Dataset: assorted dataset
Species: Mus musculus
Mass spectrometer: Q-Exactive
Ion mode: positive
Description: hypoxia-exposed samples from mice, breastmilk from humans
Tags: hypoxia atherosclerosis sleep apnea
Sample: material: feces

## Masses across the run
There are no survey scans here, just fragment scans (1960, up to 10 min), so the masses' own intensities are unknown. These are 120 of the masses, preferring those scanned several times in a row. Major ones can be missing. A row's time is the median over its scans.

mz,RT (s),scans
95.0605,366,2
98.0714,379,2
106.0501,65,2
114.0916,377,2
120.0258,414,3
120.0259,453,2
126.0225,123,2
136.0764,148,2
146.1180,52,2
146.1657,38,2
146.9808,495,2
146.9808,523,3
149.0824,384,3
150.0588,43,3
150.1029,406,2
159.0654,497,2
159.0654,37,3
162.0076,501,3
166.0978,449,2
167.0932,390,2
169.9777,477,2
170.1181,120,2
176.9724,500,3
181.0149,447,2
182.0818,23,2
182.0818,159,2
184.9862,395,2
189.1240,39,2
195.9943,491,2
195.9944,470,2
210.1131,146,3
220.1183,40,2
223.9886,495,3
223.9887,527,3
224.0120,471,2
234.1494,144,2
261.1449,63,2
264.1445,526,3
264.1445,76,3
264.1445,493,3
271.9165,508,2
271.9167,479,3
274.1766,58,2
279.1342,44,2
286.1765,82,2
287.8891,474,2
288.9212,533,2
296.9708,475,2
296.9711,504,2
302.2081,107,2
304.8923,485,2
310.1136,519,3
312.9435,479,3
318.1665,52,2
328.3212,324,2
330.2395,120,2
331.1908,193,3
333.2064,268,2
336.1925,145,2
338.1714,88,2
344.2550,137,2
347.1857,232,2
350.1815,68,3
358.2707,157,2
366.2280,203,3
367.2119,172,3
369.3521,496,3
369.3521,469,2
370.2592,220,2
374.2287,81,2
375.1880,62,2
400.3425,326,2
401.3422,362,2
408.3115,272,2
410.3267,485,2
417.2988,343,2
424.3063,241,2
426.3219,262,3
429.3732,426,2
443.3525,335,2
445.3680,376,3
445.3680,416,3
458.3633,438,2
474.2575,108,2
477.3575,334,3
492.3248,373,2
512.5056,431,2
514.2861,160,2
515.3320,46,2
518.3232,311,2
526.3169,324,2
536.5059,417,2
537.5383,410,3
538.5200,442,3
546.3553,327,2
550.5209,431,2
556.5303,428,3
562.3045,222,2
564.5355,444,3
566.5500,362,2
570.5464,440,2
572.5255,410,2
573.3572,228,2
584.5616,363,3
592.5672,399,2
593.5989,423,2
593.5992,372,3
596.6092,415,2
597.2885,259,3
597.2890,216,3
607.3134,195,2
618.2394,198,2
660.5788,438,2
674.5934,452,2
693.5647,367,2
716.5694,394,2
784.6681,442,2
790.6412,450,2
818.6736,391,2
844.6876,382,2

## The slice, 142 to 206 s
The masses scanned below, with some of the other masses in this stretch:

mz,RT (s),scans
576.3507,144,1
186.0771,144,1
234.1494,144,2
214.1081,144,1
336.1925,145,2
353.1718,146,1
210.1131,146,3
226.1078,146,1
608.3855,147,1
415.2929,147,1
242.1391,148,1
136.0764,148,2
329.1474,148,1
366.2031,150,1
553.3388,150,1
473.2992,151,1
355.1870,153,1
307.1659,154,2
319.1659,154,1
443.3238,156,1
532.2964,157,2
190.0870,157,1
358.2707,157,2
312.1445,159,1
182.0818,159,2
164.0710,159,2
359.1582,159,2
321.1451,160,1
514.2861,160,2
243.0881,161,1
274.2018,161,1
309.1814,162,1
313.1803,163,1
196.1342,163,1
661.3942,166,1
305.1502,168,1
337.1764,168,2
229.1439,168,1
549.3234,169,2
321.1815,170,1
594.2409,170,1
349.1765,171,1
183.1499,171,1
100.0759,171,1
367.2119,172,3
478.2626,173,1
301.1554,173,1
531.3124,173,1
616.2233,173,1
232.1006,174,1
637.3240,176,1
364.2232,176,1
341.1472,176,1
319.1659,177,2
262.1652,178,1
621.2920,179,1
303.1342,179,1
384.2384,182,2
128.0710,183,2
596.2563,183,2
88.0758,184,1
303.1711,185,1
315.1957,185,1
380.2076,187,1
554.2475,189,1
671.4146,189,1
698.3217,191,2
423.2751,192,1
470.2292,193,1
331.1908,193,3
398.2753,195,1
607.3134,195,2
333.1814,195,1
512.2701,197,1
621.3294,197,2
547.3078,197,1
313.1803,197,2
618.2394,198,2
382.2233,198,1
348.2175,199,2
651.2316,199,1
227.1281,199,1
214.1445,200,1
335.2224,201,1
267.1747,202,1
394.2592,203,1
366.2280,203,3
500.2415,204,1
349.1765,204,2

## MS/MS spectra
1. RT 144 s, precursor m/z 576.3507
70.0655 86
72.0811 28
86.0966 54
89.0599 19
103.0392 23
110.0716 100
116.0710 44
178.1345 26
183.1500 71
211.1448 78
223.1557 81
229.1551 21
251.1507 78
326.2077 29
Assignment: C28H46N7O6+; most likely C28H45N7O6 as [M+H]+. No structure assigned. Confidence 0.97. Likely class: Polypeptides.
Peak assignments: 326.2077 C16H28N3O4+ | 251.1507 C12H19N4O2+ | 229.1551 C11H21N2O3+ | 223.1557 C11H19N4O+ | 211.1448 C11H19N2O2+ | 183.1500 C10H19N2O+ | 178.1345 C10H16N3+ | 116.0710 C5H10NO2+ | 110.0716 C5H8N3+ | 103.0392 C4H7O3+ | 86.0966 C5H12N+ | 72.0811 C4H10N+ | 70.0655 C4H8N+

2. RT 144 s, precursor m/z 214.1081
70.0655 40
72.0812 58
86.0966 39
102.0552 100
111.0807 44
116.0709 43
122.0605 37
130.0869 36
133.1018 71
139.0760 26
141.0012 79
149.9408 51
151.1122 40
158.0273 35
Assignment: C10H16NO4+; most likely C10H15NO4 as [M+H]+. No structure assigned. Confidence 0.82.
Ranked candidates for C10H15NO4 [M+H]+: 2-[[(2E,4E)-hexa-2,4-dienoyl]amino]-3-hydroxybutanoic acid, CC=CC=CC(=O)NC(C(=O)O)C(C)O (48%) | not listed (52%)
Peak assignments: 139.0760 C8H11O2+ | 130.0869 C6H12NO2+ | 122.0605 C7H8NO+ | 116.0709 C5H10NO2+ | 111.0807 C7H11O+ | 102.0552 C4H8NO2+ | 86.0966 C5H12N+ | 72.0812 C4H10N+ | 70.0655 C4H8N+

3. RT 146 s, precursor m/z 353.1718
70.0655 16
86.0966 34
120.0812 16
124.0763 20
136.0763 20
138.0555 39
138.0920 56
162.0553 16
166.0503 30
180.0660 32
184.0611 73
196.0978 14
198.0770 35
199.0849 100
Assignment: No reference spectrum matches. Ranked ion formulas (unconfirmed): C17H25N2O6+ 0.28. Fragments with one fitting formula: 138.0920 C8H12NO+, 138.0555 C7H8NO2+, 136.0763 C8H10NO+, 124.0763 C7H10NO+, 120.0812 C8H10N+, 86.0966 C5H12N+, 70.0655 C4H8N+.

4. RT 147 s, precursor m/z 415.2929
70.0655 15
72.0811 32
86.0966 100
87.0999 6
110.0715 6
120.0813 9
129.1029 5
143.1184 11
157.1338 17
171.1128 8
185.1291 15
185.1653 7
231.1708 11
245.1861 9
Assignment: C20H39N4O5+; most likely C20H38N4O5 as [M+H]+. No structure assigned. Confidence 0.95.
Ranked candidates for C20H38N4O5 [M+H]+: CCC(C)C(NC(=O)C(NC(=O)C(NC(=O)C(C)N)C(C)CC)C(C)C)C(=O)O (in silico) (7%) | CCC(C)C(NC(=O)C(C)N)C(=O)NC(C(=O)NC(CC(C)C)C(=O)O)C(C)C (in silico) (3%) | not listed (90%)
Peak assignments: 245.1861 C12H25N2O3+ | 231.1708 C11H23N2O3+ | 185.1653 C10H21N2O+ | 185.1291 C9H17N2O2+ | 171.1128 C8H15N2O2+ | 157.1338 C8H17N2O+ | 143.1184 C7H15N2O+ | 129.1029 C6H13N2O+ | 120.0813 C8H10N+ | 110.0715 C5H8N3+ | 86.0966 C5H12N+ | 72.0811 C4H10N+ | 70.0655 C4H8N+

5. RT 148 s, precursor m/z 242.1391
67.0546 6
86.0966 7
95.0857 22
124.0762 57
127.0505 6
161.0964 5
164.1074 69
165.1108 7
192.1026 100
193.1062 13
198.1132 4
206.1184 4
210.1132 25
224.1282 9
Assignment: C12H20NO4+; most likely C12H19NO4 as [M+H]+. No structure assigned. Confidence 0.96.
Peak assignments: 224.1282 C12H18NO3+ | 210.1132 C11H16NO3+ | 206.1184 C12H16NO2+ | 192.1026 C11H14NO2+ | 164.1074 C10H14NO+ | 161.0964 C11H13O+ | 124.0762 C7H10NO+ | 95.0857 C7H11+ | 86.0966 C5H12N+ | 67.0546 C5H7+

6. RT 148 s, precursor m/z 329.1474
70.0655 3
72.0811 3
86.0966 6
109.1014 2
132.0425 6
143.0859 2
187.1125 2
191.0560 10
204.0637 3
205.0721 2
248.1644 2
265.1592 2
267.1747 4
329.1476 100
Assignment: Composition C16H22N2NaO4+; not identified further. This ion alone may not settle the call. Confidence 0.97.
Peak assignments: 329.1476 precursor | 248.1644 C15H22NO2+ | 205.0721 C9H12NNaO3+• | 204.0637 C9H11NNaO3+ | 191.0560 C8H10NNaO3+• | 187.1125 C13H15O+ | 143.0859 C11H11+ | 132.0425 C6H7NNaO+ | 109.1014 C8H13+ | 86.0966 C5H12N+ | 72.0811 C4H10N+ | 70.0655 C4H8N+

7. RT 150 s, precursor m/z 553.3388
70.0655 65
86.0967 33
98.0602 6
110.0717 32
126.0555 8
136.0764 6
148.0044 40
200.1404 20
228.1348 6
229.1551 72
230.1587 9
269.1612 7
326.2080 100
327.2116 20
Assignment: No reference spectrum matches. No confident formula. Fragments with one fitting formula: 136.0764 C8H10NO+, 126.0555 C6H8NO2+, 110.0717 C5H8N3+, 98.0602 C5H8NO+, 86.0967 C5H12N+, 70.0655 C4H8N+.

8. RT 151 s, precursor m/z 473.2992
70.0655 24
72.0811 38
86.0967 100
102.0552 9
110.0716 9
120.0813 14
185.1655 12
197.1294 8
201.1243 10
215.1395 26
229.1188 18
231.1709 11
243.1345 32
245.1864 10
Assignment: C22H41N4O7+; most likely C22H40N4O7 as [M+H]+. No structure assigned. Confidence 0.99.
Peak assignments: 245.1864 C12H25N2O3+ | 243.1345 C11H19N2O4+ | 231.1709 C11H23N2O3+ | 229.1188 C10H17N2O4+ | 215.1395 C10H19N2O3+ | 201.1243 C9H17N2O3+ | 197.1294 C10H17N2O2+ | 185.1655 C10H21N2O+ | 120.0813 C8H10N+ | 110.0716 C5H8N3+ | 102.0552 C4H8NO2+ | 86.0967 C5H12N+ | 72.0811 C4H10N+ | 70.0655 C4H8N+

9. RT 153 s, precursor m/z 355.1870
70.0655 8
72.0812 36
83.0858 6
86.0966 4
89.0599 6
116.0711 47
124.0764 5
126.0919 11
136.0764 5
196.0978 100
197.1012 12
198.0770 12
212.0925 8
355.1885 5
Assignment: Precursor ion composition C17H27N2O6+; no structure assigned.
Peak assignments: 355.1885 precursor | 212.0925 C10H14NO4+ | 198.0770 C9H12NO4+ | 196.0978 C10H14NO3+ | 136.0764 C8H10NO+ | 126.0919 C7H12NO+ | 124.0764 C7H10NO+ | 116.0711 C5H10NO2+ | 89.0599 C4H9O2+ | 86.0966 C5H12N+ | 83.0858 C6H11+ | 72.0812 C4H10N+ | 70.0655 C4H8N+

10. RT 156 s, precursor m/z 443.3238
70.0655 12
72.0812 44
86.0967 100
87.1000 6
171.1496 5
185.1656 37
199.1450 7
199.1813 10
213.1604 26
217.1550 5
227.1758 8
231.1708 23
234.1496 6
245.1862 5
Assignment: C22H43N4O5+; most likely C22H42N4O5 as [M+H]+. No structure assigned. Confidence 0.99.
Peak assignments: 245.1862 C12H25N2O3+ | 234.1496 C14H20NO2+ | 231.1708 C11H23N2O3+ | 227.1758 C12H23N2O2+ | 217.1550 C10H21N2O3+ | 213.1604 C11H21N2O2+ | 199.1813 C11H23N2O+ | 199.1450 C10H19N2O2+ | 185.1656 C10H21N2O+ | 171.1496 C9H19N2O+ | 86.0967 C5H12N+ | 72.0812 C4H10N+ | 70.0655 C4H8N+

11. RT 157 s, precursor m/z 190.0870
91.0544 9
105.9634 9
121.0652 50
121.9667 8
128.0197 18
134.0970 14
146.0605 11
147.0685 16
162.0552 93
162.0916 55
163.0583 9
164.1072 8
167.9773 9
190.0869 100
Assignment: Tentative composition C11H12NO2+. Confidence 0.70.
Peak assignments: 190.0869 precursor | 162.0916 C10H12NO+ | 162.0552 C9H8NO2+ | 147.0685 C9H9NO+• | 146.0605 C9H8NO+ | 134.0970 C9H12N+ | 121.0652 C8H9O+ | 91.0544 C7H7+

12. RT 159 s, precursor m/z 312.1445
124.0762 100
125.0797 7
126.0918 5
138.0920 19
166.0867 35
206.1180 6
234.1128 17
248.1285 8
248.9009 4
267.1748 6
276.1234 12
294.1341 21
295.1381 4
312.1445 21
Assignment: C15H22NO6+; most likely C15H21NO6 as [M+H]+. No structure assigned. Confidence 0.71.
Ranked candidates for C15H21NO6 [M+H]+: Domoic acid, CC(=CC=CC(C)C(=O)O)C1CNC(C(=O)O)C1CC(=O)O (14%) | not listed (86%)
Peak assignments: 312.1445 precursor | 294.1341 C15H20NO5+ | 276.1234 C15H18NO4+ | 248.1285 C14H18NO3+ | 234.1128 C13H16NO3+ | 206.1180 C12H16NO2+ | 166.0867 C9H12NO2+ | 138.0920 C8H12NO+ | 126.0918 C7H12NO+ | 124.0762 C7H10NO+

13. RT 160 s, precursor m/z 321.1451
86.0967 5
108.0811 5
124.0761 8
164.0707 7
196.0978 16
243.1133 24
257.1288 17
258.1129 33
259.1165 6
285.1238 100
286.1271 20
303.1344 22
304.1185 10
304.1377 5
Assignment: C16H21N2O5+; most likely C16H20N2O5 as [M+H]+. No structure assigned. Confidence 0.88.
Peak assignments: 304.1185 C16H18NO5+ | 303.1344 C16H19N2O4+ | 285.1238 C16H17N2O3+ | 258.1129 C15H16NO3+ | 257.1288 C15H17N2O2+ | 243.1133 C14H15N2O2+ | 196.0978 C10H14NO3+ | 164.0707 C9H10NO2+ | 124.0761 C7H10NO+ | 108.0811 C7H10N+ | 86.0967 C5H12N+

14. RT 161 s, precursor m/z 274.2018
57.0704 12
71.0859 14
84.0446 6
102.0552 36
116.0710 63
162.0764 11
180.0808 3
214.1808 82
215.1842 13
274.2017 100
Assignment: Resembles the [M+H]+ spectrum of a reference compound (CCCCCCCCNC(CC(=O)O)C(=O)O, m/z 246.1700); the precursor differs by +C2H4. So [M+H]+ of C14H27NO4. Treat the relationship as a lead only.
Peak assignments: 274.2017 precursor | 214.1808 C12H24NO2+ | 162.0764 C6H12NO4+ | 116.0710 C5H10NO2+ | 102.0552 C4H8NO2+ | 84.0446 C4H6NO+ | 71.0859 C5H11+ | 57.0704 C4H9+

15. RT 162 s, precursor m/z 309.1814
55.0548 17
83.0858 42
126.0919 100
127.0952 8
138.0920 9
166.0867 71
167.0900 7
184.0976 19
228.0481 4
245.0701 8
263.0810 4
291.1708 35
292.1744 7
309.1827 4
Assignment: Best formula C16H24N2O4 as [M+H]+; not identified further.
Peak assignments: 309.1827 precursor | 291.1708 C16H23N2O3+ | 184.0976 C9H14NO3+ | 166.0867 C9H12NO2+ | 138.0920 C8H12NO+ | 126.0919 C7H12NO+ | 83.0858 C6H11+ | 55.0548 C4H7+

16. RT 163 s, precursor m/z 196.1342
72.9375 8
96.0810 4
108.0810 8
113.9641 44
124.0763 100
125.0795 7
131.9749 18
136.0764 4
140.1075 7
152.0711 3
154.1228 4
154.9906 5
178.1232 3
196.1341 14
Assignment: Composition C11H18NO2+; not identified further. Confidence 0.91.
Peak assignments: 196.1341 precursor | 140.1075 C8H14NO+ | 136.0764 C8H10NO+ | 124.0763 C7H10NO+ | 108.0810 C7H10N+ | 96.0810 C6H10N+

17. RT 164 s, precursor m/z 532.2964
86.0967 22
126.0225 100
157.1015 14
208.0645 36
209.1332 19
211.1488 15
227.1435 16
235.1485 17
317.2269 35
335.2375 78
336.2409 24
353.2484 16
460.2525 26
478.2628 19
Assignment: C26H46NO8S+; most likely C26H45NO8S as [M+H]+. No structure assigned. Confidence 0.91.
Ranked candidates for C26H45NO8S [M+H]+: CC(CCC(=O)NCCS(=O)(=O)O)C1CCC2(O)C3C(O)CC4CC(O)CC(O)C4(C)C3CCC12C (4%) | CC(CCC(=O)NCCS(=O)(=O)O)C1CCC2C3C(O)C(O)C4CC(O)CCC4(C)C3CC(O)C12C (in silico) (3%) | CC(CCC(=O)NCCS(=O)(=O)O)C1C(O)CC2C3C(O)C(O)C4CC(O)CCC4(C)C3CCC21C (in silico) (3%) | not listed (90%)
Peak assignments: 478.2628 C26H40NO5S+ | 460.2525 C26H38NO4S+ | 353.2484 C24H33O2+ | 335.2375 C24H31O+ | 317.2269 C24H29+ | 235.1485 C18H19+ | 227.1435 C16H19O+ | 211.1488 C16H19+ | 209.1332 C16H17+ | 208.0645 C7H14NO4S+ | 157.1015 C12H13+ | 126.0225 C2H8NO3S+ | 86.0967 C5H12N+

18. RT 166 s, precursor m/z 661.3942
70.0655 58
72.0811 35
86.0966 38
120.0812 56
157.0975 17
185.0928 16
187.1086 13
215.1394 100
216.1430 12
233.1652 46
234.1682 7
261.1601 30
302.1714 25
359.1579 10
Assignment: C33H53N6O8+; most likely C33H52N6O8 as [M+H]+. No structure assigned. Confidence 0.99. Likely class: Polypeptides.
Ranked candidates for C33H52N6O8 [M+H]+: CC(C)CC(NC(=O)C(N)Cc1ccccc1)C(=O)NC(C(=O)NC(CO)C(=O)N1CCCC1C(=O)NC(C(=O)O)C(C)C)C(C)C (in silico) (14%) | not listed (86%)
Peak assignments: 359.1579 C14H23N4O7+ | 302.1714 C13H24N3O5+ | 261.1601 C15H21N2O2+ | 233.1652 C14H21N2O+ | 215.1394 C10H19N2O3+ | 187.1086 C8H15N2O3+ | 185.0928 C8H13N2O3+ | 157.0975 C7H13N2O2+ | 120.0812 C8H10N+ | 86.0966 C5H12N+ | 72.0811 C4H10N+ | 70.0655 C4H8N+

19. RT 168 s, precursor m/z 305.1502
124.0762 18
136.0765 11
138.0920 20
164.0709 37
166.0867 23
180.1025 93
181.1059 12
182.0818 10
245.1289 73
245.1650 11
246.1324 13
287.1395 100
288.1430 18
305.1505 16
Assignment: Composition C16H21N2O4+; not identified further. Confidence 0.99.
Peak assignments: 305.1505 precursor | 287.1395 C16H19N2O3+ | 245.1289 C14H17N2O2+ | 182.0818 C9H12NO3+ | 180.1025 C10H14NO2+ | 166.0867 C9H12NO2+ | 164.0709 C9H10NO2+ | 138.0920 C8H12NO+ | 136.0765 C8H10NO+ | 124.0762 C7H10NO+

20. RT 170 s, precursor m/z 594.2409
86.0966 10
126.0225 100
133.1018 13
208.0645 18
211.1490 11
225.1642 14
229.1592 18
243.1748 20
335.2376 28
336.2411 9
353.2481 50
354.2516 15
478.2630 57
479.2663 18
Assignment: C26H44NO10S2+; most likely C26H43NO10S2 as [M+H]+. No structure assigned. Confidence 0.91.
Ranked candidates for C26H43NO10S2 [M+H]+: CC(CCC(=O)NCCS(=O)(=O)O)C1CCC2C3C(OS(=O)(=O)O)CC4CC(=O)CCC4(C)C3CC(O)C12C (in silico) (8%) | CC(CCC(=O)NCCS(=O)(=O)O)C1CCC2C3C(O)C=C4CC(OS(=O)(=O)O)CCC4(C)C3CC(O)C12C (7%) | CC(CCC(=O)NCCS(=O)(=O)O)C1CCC2C3C(O)CC4CC(=O)CCC4(C)C3CC(OS(=O)(=O)O)C12C (in silico) (6%) | not listed (79%)
Peak assignments: 353.2481 C24H33O2+ | 335.2376 C24H31O+ | 243.1748 C17H23O+ | 229.1592 C16H21O+ | 225.1642 C17H21+ | 211.1490 C16H19+ | 208.0645 C7H14NO4S+ | 133.1018 C10H13+ | 126.0225 C2H8NO3S+ | 86.0966 C5H12N+

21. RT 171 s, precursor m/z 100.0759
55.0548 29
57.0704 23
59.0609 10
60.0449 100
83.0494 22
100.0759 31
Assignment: Composition C5H10NO+; not identified further. Confidence 1.00.
Peak assignments: 100.0759 precursor | 83.0494 C5H7O+ | 60.0449 C2H6NO+ | 57.0704 C4H9+ | 55.0548 C4H7+

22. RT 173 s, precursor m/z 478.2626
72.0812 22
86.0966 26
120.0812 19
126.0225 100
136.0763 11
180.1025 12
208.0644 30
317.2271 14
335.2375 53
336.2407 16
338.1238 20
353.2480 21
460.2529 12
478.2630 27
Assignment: Composition C26H40NO5S+; not identified further. Confidence 0.98.
Peak assignments: 478.2630 precursor | 460.2529 C26H38NO4S+ | 353.2480 C24H33O2+ | 335.2375 C24H31O+ | 317.2271 C24H29+ | 208.0644 C7H14NO4S+ | 180.1025 C10H14NO2+ | 136.0763 C8H10NO+ | 126.0225 C2H8NO3S+ | 120.0812 C8H10N+ | 86.0966 C5H12N+ | 72.0812 C4H10N+

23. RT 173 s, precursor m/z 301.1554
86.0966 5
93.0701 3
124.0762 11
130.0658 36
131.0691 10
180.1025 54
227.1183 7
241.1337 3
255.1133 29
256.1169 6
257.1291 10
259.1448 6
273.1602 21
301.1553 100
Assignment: Tentative composition C17H21N2O3+. Possibly formed in the source. Confidence 0.61.
Peak assignments: 301.1553 precursor | 273.1602 C16H21N2O2+ | 259.1448 C15H19N2O2+ | 257.1291 C15H17N2O2+ | 255.1133 C15H15N2O2+ | 241.1337 C15H17N2O+ | 227.1183 C14H15N2O+ | 180.1025 C10H14NO2+ | 130.0658 C9H8N+ | 124.0762 C7H10NO+ | 93.0701 C7H9+ | 86.0966 C5H12N+

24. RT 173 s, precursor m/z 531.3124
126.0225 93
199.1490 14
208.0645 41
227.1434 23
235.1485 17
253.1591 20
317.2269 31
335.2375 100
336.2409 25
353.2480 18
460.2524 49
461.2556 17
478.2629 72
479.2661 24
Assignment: C26H47N2O7S+; most likely C26H43NO7S as [M+NH4]+. No structure assigned. Confidence 0.95.
Ranked candidates for C26H43NO7S [M+NH4]+: 7-oxo-taurodeoxycholate, CC(CCC(=O)NCCS(=O)(=O)O)C1CCC2C3C(=O)CC4CC(O)CCC4(C)C3CC(O)C12C (44%) | not listed (56%)
Peak assignments: 478.2629 C26H40NO5S+ | 460.2524 C26H38NO4S+ | 227.1434 C16H19O+ | 208.0645 C7H14NO4S+ | 199.1490 C15H19+ | 126.0225 C2H8NO3S+

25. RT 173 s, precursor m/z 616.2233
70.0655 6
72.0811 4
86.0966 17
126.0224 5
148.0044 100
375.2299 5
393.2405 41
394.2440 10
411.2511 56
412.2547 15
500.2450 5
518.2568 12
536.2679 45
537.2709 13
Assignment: Elutes with scan 20, and the two masses fit one molecule, C26H43NO10S2, as [M+H]+ there and [M+Na]+ here. So this ion is probably C26H43NNaO10S2+.
Ranked candidates for C26H43NO10S2 [M+Na]+: CC(CCC(=O)NCCS(=O)(=O)O)C1CCC2C3C(=O)CC4CC(OS(=O)(=O)O)CCC4(C)C3CC(O)C12C (in silico) (7%) | CC(CCC(=O)NCCS(=O)(=O)O)C1CCC2C3C(OS(=O)(=O)O)CC4CC(=O)CCC4(C)C3CC(O)C12C (in silico) (4%) | not listed (89%)
Peak assignments: 536.2679 C26H43NNaO7S+ | 518.2568 C26H41NNaO6S+ | 411.2511 C24H36NaO4+ | 148.0044 C2H7NNaO3S+ | 126.0224 C2H8NO3S+ | 86.0966 C5H12N+ | 72.0811 C4H10N+ | 70.0655 C4H8N+

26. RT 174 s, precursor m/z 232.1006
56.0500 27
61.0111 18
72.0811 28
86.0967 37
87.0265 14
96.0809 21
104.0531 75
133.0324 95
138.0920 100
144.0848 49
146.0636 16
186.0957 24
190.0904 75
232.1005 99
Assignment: Tentative composition C10H18NO3S+. Confidence 0.77.
Ranked candidates for C10H17NO3S [M+H]+: CSCCC(NC(C)=CC(C)=O)C(=O)O (in silico) (19%) | not listed (81%)
Peak assignments: 232.1005 precursor | 190.0904 C8H16NO2S+ | 186.0957 C9H16NOS+ | 146.0636 C6H12NOS+ | 144.0848 C7H14NS+ | 138.0920 C8H12NO+ | 133.0324 C5H9O2S+ | 104.0531 C4H10NS+ | 96.0809 C6H10N+ | 87.0265 C4H7S+ | 86.0967 C5H12N+ | 72.0811 C4H10N+ | 61.0111 C2H5S+ | 56.0500 C3H6N+

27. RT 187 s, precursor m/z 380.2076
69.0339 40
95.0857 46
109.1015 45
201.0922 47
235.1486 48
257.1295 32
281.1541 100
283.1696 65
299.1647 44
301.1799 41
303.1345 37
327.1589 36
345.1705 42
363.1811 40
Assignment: Composition C20H30NO6+; not identified further. Confidence 0.98.
Peak assignments: 363.1811 C20H27O6+ | 345.1705 C20H25O5+ | 327.1589 C20H23O4+ | 301.1799 C19H25O3+ | 299.1647 C19H23O3+ | 283.1696 C19H23O2+ | 281.1541 C19H21O2+ | 235.1486 C18H19+ | 201.0922 C13H13O2+ | 109.1015 C8H13+ | 95.0857 C7H11+ | 69.0339 C4H5O+

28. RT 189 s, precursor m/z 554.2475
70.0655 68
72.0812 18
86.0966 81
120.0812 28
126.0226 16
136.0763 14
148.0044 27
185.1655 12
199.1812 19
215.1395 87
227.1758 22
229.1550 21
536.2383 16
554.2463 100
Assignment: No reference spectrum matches. No confident formula. Losses from the precursor: H2O to 536.2383. Fragments with one fitting formula: 136.0763 C8H10NO+, 120.0812 C8H10N+, 86.0966 C5H12N+, 72.0812 C4H10N+, 70.0655 C4H8N+.

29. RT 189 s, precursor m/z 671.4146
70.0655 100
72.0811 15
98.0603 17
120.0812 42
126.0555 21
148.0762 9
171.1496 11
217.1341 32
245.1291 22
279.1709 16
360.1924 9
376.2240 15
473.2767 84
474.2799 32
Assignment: [M+H]+ of C35H54N6O7; a weak lead is CC(C)CC(NC(=O)C(Cc1ccccc1)NC(=O)C1CCCN1C(=O)C1CCCN1C(=O)C(NC(=O)C(N)C(C)C)C(C)C)C(=O)O or something close to it. Confidence 0.59. Likely class: Polypeptides.
Peak assignments: 473.2767 C25H37N4O5+ | 376.2240 C20H30N3O4+ | 360.1924 C19H26N3O4+ | 279.1709 C15H23N2O3+ | 245.1291 C14H17N2O2+ | 217.1341 C13H17N2O+ | 171.1496 C9H19N2O+ | 148.0762 C9H10NO+ | 126.0555 C6H8NO2+ | 120.0812 C8H10N+ | 98.0603 C5H8NO+ | 72.0811 C4H10N+ | 70.0655 C4H8N+

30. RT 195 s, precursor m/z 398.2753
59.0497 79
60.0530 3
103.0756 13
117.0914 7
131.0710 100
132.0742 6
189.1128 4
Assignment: C18H40NO8+; most likely C18H36O8 as [M+NH4]+. No structure assigned. Confidence 0.99.
Ranked candidates for C18H36O8 [M+NH4]+: CC(O)COC(C)COC(C)COC(C)COC(C)COC(C)C(=O)O (in silico) (20%) | CC(O)COC(C)COC(C)COC(C)C(=O)OC(C)COC(C)CO (3%) | not listed (77%)
Peak assignments: 131.0710 C6H11O3+ | 117.0914 C6H13O2+ | 103.0756 C5H11O2+ | 59.0497 C3H7O+

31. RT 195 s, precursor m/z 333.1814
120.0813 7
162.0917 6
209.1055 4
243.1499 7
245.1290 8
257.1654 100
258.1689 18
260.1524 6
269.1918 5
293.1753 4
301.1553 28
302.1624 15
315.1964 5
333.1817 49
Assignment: C18H25N2O4+; most likely C18H24N2O4 as [M+H]+. No structure assigned. Confidence 0.95.
Peak assignments: 333.1817 precursor | 302.1624 C17H22N2O3+• | 301.1553 C17H21N2O3+ | 293.1753 C17H25O4+ | 257.1654 C16H21N2O+ | 245.1290 C14H17N2O2+ | 243.1499 C15H19N2O+ | 162.0917 C10H12NO+ | 120.0813 C8H10N+

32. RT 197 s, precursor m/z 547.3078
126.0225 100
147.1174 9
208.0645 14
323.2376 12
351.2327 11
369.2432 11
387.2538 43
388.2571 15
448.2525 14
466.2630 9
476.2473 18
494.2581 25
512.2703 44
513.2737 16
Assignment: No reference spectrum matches. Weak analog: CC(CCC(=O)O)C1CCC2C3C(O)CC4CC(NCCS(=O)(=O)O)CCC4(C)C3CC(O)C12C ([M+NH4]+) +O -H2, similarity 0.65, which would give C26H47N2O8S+. No confident formula. Losses from the precursor: H2O + NH3 to 512.2703. Fragments with one fitting formula: 147.1174 C11H15+.

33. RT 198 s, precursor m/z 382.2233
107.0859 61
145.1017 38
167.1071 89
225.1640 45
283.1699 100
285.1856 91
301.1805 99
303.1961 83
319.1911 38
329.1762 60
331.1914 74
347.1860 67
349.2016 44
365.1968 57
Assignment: C20H32NO6+; most likely C20H28O6 as [M+NH4]+. No structure assigned. Confidence 0.96.
Peak assignments: 365.1968 C20H29O6+ | 347.1860 C20H27O5+ | 329.1762 C20H25O4+ | 319.1911 C19H27O4+ | 303.1961 C19H27O3+ | 301.1805 C19H25O3+ | 285.1856 C19H25O2+ | 283.1699 C19H23O2+ | 225.1640 C17H21+ | 167.1071 C10H15O2+ | 145.1017 C11H13+ | 107.0859 C8H11+

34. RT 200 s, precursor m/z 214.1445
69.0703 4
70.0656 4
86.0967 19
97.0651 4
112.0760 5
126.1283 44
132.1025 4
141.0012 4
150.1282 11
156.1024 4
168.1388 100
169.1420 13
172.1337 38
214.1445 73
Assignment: C11H20NO3+; most likely C11H19NO3 as [M+H]+. No structure assigned. Confidence 0.97.
Ranked candidates for C11H19NO3 [M+H]+: 4-methyl-2-[[(Z)-4-oxopent-2-en-2-yl]amino]pentanoic acid, CC(=O)C=C(C)NC(CC(C)C)C(=O)O (30%) | CCC(C)C(NC(C)=CC(C)=O)C(=O)O (in silico) (3%) | not listed (67%)
Peak assignments: 214.1445 precursor | 172.1337 C9H18NO2+ | 168.1388 C10H18NO+ | 150.1282 C10H16N+ | 132.1025 C6H14NO2+ | 126.1283 C8H16N+ | 112.0760 C6H10NO+ | 97.0651 C6H9O+ | 86.0967 C5H12N+ | 70.0656 C4H8N+

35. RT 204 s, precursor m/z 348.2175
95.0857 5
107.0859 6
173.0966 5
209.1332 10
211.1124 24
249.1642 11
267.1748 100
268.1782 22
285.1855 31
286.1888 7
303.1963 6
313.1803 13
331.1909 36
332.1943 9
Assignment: C20H30NO4+; most likely C20H26O4 as [M+NH4]+. No structure assigned. Confidence 0.87.
Peak assignments: 331.1909 C20H27O4+ | 313.1803 C20H25O3+ | 303.1963 C19H27O3+ | 285.1855 C19H25O2+ | 267.1748 C19H23O+ | 249.1642 C19H21+ | 173.0966 C12H13O+ | 107.0859 C8H11+ | 95.0857 C7H11+

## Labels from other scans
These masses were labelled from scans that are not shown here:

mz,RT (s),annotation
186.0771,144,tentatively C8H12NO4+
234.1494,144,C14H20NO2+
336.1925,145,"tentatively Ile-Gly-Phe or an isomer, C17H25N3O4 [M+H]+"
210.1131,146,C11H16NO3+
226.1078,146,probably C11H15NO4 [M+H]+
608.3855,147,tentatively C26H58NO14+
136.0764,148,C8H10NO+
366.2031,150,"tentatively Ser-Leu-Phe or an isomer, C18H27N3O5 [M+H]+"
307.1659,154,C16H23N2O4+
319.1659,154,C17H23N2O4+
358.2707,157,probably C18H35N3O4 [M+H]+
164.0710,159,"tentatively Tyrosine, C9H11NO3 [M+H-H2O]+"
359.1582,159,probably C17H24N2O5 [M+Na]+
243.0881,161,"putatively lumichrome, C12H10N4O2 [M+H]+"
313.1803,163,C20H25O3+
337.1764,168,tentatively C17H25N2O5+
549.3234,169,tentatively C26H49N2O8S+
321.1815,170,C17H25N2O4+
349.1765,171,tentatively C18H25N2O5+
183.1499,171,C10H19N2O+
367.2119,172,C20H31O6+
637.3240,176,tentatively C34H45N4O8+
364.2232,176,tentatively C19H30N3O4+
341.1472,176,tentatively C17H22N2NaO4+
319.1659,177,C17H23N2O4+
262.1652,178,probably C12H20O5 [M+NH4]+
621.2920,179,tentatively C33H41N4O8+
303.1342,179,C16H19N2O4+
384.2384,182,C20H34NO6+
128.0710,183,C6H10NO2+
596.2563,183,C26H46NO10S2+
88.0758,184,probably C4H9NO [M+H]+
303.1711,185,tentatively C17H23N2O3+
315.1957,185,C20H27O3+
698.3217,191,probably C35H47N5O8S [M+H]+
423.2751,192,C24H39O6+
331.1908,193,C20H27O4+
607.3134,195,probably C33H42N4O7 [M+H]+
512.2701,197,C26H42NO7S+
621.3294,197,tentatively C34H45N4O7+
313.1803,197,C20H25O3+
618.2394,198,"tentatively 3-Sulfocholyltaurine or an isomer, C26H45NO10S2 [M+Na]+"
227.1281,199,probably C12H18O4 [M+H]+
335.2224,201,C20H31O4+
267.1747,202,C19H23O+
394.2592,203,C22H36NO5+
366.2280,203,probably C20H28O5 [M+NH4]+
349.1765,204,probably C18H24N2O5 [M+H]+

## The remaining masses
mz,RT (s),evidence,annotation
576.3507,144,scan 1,probably C28H45N7O6 [M+H]+
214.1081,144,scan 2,probably C10H15NO4 [M+H]+
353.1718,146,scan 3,unassigned
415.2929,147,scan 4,probably C20H38N4O5 [M+H]+
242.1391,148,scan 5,probably C12H19NO4 [M+H]+
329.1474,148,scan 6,probably C16H22N2NaO4+
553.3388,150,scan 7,unassigned
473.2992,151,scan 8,probably C22H40N4O7 [M+H]+
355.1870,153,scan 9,C17H27N2O6+
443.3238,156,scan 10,probably C22H42N4O5 [M+H]+
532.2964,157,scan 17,probably C26H45NO8S [M+H]+
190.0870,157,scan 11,tentatively C11H12NO2+
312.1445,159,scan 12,probably C15H21NO6 [M+H]+
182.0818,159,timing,probably [M+H]+ of the molecule that gives 164.0710 (tentatively Tyrosine)
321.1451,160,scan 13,probably C16H20N2O5 [M+H]+
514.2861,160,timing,probably [M+H-H2O]+ of the molecule that gives 532.2964 (C26H45NO8S)
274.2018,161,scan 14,probably C14H27NO4 [M+H]+
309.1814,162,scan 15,probably C16H24N2O4 [M+H]+
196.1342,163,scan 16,C11H18NO2+
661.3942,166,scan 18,probably C33H52N6O8 [M+H]+
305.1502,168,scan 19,C16H21N2O4+
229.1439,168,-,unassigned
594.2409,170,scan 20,probably C26H43NO10S2 [M+H]+
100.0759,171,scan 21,C5H10NO+
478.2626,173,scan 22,C26H40NO5S+
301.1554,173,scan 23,tentatively C17H21N2O3+
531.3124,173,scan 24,probably C26H43NO7S [M+NH4]+
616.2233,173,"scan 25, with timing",probably [M+Na]+ of the molecule that gives 594.2409 (C26H43NO10S2)
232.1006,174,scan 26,tentatively C10H18NO3S+
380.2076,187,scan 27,C20H30NO6+
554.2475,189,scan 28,unassigned
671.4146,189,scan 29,"tentatively CC(C)CC(NC(=O)C(Cc1ccccc1)NC(=O)C1CCCN1C(=O)C1CCCN1C(=O)C(NC(=O)C(N)C(C)C)C(C)C)C(=O)O or an isomer, C35H54N6O7 [M+H]+"
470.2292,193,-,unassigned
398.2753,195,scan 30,probably C18H36O8 [M+NH4]+
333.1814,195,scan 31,probably C18H24N2O4 [M+H]+
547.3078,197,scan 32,unassigned
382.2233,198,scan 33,probably C20H28O6 [M+NH4]+
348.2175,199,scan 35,probably C20H26O4 [M+NH4]+
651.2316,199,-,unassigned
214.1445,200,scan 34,probably C11H19NO3 [M+H]+
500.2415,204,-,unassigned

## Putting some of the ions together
- At 157 s, 2 masses probably come from one molecule, C26H45NO8S: 532.2964 [M+H]+ and 514.2861 [M+H-H2O]+.
- At 159 s, 2 masses probably come from one molecule, tentatively Tyrosine (C9H11NO3): 164.0710 [M+H-H2O]+ and 182.0818 [M+H]+.
- At 170 s, 2 masses probably come from one molecule, C26H43NO10S2: 594.2409 [M+H]+ and 616.2233 [M+Na]+.